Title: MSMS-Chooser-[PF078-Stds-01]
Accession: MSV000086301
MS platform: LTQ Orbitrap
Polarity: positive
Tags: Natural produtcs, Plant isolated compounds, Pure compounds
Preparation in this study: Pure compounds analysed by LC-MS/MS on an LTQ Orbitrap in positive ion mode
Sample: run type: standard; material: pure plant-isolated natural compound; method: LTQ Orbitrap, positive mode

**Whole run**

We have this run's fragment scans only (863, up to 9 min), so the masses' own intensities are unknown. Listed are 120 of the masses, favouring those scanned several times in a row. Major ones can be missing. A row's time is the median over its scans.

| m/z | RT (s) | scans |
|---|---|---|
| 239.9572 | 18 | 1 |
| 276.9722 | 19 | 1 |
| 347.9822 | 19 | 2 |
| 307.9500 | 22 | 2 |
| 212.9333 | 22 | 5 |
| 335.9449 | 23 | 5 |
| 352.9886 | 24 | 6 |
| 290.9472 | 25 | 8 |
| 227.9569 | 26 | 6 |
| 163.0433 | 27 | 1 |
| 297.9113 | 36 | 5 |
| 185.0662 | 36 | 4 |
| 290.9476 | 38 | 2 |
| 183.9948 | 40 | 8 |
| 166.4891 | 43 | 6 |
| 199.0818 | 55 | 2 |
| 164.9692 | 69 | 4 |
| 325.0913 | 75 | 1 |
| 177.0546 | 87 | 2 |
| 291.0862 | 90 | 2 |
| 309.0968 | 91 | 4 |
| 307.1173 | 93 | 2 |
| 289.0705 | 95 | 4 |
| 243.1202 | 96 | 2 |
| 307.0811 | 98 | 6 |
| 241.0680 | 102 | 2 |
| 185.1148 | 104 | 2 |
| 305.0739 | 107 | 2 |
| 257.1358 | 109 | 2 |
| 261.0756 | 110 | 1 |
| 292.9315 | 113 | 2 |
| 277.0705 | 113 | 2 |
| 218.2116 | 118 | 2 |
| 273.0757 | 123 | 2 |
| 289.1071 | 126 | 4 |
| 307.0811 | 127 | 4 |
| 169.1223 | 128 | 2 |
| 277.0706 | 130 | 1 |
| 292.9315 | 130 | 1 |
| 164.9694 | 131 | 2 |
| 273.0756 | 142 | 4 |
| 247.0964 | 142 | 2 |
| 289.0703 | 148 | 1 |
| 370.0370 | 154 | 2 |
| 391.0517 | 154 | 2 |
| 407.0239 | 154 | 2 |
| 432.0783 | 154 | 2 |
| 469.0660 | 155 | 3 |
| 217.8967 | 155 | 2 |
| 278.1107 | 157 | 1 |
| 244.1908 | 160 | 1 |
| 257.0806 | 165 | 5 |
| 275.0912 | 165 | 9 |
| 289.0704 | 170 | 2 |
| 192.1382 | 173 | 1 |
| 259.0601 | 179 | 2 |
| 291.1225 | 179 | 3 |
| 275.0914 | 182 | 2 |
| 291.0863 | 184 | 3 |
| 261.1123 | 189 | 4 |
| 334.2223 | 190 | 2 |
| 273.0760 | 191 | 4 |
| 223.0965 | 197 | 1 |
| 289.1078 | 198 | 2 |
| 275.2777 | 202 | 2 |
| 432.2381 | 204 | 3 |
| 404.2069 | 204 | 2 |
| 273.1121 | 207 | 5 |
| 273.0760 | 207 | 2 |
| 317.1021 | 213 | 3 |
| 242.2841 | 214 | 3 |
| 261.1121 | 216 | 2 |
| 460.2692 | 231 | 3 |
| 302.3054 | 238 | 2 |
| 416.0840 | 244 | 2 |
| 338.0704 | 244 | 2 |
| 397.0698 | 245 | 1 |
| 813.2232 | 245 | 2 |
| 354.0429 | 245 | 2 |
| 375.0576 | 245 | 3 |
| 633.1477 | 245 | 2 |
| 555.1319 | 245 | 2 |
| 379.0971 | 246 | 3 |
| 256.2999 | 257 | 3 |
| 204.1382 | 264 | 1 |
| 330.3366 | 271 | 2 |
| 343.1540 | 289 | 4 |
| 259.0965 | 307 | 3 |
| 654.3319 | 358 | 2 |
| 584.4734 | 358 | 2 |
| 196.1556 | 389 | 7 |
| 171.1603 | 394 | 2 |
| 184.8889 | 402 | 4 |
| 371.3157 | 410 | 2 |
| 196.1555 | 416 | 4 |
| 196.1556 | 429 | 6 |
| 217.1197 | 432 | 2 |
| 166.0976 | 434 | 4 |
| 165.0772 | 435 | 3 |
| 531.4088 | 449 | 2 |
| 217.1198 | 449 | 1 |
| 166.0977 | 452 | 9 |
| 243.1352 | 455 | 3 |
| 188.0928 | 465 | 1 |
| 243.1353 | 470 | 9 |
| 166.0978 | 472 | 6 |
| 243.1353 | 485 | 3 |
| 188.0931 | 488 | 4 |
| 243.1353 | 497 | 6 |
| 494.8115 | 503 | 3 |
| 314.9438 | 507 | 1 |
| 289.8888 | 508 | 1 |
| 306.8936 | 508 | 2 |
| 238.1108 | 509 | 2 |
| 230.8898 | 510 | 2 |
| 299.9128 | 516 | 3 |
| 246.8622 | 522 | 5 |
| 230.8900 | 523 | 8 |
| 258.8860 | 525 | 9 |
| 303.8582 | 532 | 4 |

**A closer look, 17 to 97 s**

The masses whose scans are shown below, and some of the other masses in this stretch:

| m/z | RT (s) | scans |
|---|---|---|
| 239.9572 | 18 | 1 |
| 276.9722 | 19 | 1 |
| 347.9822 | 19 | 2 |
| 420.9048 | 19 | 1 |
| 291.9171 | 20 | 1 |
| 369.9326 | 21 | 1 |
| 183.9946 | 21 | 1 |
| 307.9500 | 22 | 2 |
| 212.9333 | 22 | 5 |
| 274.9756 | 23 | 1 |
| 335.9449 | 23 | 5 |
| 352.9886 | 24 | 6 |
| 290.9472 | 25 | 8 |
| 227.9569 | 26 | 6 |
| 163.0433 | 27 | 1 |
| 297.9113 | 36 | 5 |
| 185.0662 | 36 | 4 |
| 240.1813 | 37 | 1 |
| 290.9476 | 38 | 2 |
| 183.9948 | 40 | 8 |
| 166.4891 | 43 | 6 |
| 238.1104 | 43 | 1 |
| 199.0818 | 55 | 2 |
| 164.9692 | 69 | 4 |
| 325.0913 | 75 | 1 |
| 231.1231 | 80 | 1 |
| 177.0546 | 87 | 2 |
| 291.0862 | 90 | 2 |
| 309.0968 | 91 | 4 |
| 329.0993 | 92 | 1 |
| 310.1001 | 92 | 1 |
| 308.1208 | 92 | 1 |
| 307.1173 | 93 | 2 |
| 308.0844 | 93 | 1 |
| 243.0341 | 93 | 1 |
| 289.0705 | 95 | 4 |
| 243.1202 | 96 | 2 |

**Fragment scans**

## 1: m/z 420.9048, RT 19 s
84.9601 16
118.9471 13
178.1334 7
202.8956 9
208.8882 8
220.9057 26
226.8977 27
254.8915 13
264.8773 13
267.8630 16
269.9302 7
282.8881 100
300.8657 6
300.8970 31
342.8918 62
Likely inorganic or metal-containing ion. (p = 0.80)

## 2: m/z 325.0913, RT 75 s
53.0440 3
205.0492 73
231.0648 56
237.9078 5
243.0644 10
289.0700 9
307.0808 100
Best ion formula, uncertain: C15H17O8+. (p = 0.73).
Assigned peaks:
- 307.0808: C15H15O7+
- 289.0700: C15H13O6+
- 243.0644: C14H11O4+
- 231.0648: C13H11O4+
- 205.0492: C11H9O4+

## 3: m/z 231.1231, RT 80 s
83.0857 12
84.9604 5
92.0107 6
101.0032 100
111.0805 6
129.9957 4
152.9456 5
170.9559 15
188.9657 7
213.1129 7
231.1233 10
Best ion formula, uncertain: C11H19O5+. The call may need more than this one scan. Much of the strong signal is not assigned to this ion.

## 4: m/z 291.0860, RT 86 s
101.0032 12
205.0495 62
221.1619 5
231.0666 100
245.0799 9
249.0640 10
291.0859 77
Ion C15H15O6+, likely [M+H]+ of C15H14O6; structure open. (p = 0.95).
Assigned peaks:
- 291.0859: C15H15O6+ precursor
- 245.0799: C14H13O4+
- 231.0666: C13H11O4+
- 205.0495: C11H9O4+

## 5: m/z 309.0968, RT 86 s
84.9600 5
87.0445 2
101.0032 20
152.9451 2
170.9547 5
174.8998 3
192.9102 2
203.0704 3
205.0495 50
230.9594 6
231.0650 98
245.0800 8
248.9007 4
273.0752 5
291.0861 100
Ion C15H17O7+, likely [M+H]+ of C15H16O7; structure open. (p = 0.92).
Assigned peaks:
- 291.0861: C15H15O6+
- 273.0752: C15H13O5+
- 245.0800: C14H13O4+
- 231.0650: C13H11O4+
- 205.0495: C11H9O4+

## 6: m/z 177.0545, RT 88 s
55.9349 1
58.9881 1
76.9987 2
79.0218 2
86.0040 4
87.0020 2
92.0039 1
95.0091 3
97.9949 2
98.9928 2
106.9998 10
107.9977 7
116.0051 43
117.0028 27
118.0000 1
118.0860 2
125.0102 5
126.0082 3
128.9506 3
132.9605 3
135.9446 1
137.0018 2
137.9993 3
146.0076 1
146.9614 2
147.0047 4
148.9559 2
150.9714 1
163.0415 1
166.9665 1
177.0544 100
Best ion formula, uncertain: C10H9O3+. The call may need more than this one scan.

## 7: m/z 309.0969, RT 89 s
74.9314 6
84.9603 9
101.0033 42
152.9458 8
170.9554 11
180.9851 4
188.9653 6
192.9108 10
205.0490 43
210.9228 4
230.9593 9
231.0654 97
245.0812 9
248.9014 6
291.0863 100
Ion C15H17O7+, likely [M+H]+ of C15H16O7; structure open. (p = 0.92).
Assigned peaks:
- 291.0863: C15H15O6+
- 245.0812: C14H13O4+
- 231.0654: C13H11O4+
- 205.0490: C11H9O4+

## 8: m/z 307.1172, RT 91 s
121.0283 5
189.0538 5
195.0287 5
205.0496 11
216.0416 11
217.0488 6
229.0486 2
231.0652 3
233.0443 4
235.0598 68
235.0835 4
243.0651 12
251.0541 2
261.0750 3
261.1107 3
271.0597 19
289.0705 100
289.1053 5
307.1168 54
Ion C16H19O6+, likely [M+H]+ of C16H18O6; structure open.

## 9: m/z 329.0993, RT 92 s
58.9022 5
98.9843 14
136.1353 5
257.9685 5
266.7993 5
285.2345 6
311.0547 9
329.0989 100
Comes out with scan 8, and together they fit one molecule, C16H18O6, as [M+H]+ there and [M+Na]+ here. That would make the ion C16H18NaO6+.

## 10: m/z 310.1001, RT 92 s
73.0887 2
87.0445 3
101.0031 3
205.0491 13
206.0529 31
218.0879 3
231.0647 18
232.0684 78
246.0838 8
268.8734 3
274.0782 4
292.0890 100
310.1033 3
Best ion formula, uncertain: C15H17O7+. What was isolated is the M+1 isotope of that ion.

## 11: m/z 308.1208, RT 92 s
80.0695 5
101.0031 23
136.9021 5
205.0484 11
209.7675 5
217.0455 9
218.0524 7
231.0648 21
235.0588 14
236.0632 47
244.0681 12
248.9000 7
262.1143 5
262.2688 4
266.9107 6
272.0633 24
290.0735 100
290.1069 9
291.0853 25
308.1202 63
The ion is C16H19O6+. What was isolated is the M+1 isotope of that ion.

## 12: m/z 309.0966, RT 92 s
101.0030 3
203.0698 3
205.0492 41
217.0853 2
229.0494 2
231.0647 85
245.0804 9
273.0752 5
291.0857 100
The ion is C15H17O7+. (p = 0.94).
Assigned peaks:
- 291.0857: C15H15O6+
- 273.0752: C15H13O5+
- 245.0804: C14H13O4+
- 231.0647: C13H11O4+
- 205.0492: C11H9O4+

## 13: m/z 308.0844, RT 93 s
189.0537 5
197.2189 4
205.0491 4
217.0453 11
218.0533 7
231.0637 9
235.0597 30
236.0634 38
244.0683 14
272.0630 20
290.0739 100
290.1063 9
The ion is C15H15O7+. What was isolated is the M+1 isotope of that ion.

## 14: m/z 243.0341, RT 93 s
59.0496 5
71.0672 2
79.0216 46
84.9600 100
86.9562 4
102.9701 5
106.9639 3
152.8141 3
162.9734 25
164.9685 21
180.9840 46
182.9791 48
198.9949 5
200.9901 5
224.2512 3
Likely inorganic or metal-containing ion. (p = 0.80)

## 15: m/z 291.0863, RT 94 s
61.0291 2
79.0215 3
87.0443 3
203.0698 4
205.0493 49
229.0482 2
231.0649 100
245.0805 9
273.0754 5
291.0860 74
Appears at about the same time as scan 5, and together they fit one molecule, C15H16O7, as [M+H]+ there and [M+H-H2O]+ here. So this ion is probably C15H15O6+.
Assigned peaks:
- 291.0860: C15H15O6+ precursor
- 273.0754: C15H13O5+
- 245.0805: C14H13O4+
- 231.0649: C13H11O4+
- 205.0493: C11H9O4+
- 203.0698: C12H11O3+

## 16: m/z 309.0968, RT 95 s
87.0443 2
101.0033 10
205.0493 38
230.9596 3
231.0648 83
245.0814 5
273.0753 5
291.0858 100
Ion C15H17O7+, likely [M+H]+ of C15H16O7; structure open. (p = 0.92).
Assigned peaks:
- 291.0858: C15H15O6+
- 273.0753: C15H13O5+
- 245.0814: C14H13O4+
- 231.0648: C13H11O4+
- 205.0493: C11H9O4+

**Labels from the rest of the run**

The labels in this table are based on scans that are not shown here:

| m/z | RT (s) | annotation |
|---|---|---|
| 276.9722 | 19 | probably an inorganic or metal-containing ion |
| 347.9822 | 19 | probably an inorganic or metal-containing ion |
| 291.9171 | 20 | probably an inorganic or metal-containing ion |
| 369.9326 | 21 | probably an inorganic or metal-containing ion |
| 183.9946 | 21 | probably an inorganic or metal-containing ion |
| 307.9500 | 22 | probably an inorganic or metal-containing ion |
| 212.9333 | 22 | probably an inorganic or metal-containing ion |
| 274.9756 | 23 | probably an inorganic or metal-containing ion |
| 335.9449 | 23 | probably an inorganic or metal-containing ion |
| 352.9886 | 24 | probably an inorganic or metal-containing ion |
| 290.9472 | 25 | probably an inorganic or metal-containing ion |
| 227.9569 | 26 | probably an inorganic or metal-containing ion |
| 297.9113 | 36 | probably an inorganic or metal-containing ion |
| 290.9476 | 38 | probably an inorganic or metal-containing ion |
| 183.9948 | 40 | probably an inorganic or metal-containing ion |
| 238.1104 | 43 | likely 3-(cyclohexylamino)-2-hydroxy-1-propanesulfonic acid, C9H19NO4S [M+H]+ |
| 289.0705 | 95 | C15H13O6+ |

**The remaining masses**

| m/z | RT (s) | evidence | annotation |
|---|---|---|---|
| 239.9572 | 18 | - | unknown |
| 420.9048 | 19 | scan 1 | probably an inorganic or metal-containing ion |
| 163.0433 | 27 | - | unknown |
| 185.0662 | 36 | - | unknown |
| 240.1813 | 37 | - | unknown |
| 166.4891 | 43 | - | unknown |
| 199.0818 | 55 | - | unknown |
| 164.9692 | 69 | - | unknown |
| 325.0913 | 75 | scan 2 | tentatively C15H17O8+ |
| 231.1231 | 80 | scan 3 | tentatively C11H19O5+ (the spectrum may be mixed) |
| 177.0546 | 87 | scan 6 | tentatively C10H9O3+ |
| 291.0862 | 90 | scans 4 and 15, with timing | probably [M+H-H2O]+ of the molecule that gives 309.0968 (C15H16O7) |
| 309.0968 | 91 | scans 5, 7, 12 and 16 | probably C15H16O7 [M+H]+ |
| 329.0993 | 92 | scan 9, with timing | probably [M+Na]+ of the molecule that gives 307.1173 (C16H18O6) |
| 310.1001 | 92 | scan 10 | perhaps an isotope peak of C15H17O7+ |
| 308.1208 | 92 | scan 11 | perhaps an isotope peak of C16H19O6+ |
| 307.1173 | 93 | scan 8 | probably C16H18O6 [M+H]+ |
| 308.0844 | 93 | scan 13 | perhaps an isotope peak of C15H15O7+ |
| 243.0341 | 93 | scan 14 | probably an inorganic or metal-containing ion |
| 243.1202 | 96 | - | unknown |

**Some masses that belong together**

- At 91 s, 2 masses probably come from one molecule, C15H16O7: 309.0968 [M+H]+ and 291.0862 [M+H-H2O]+.
- At 93 s, 2 masses probably come from one molecule, C16H18O6: 307.1173 [M+H]+ and 329.0993 [M+Na]+.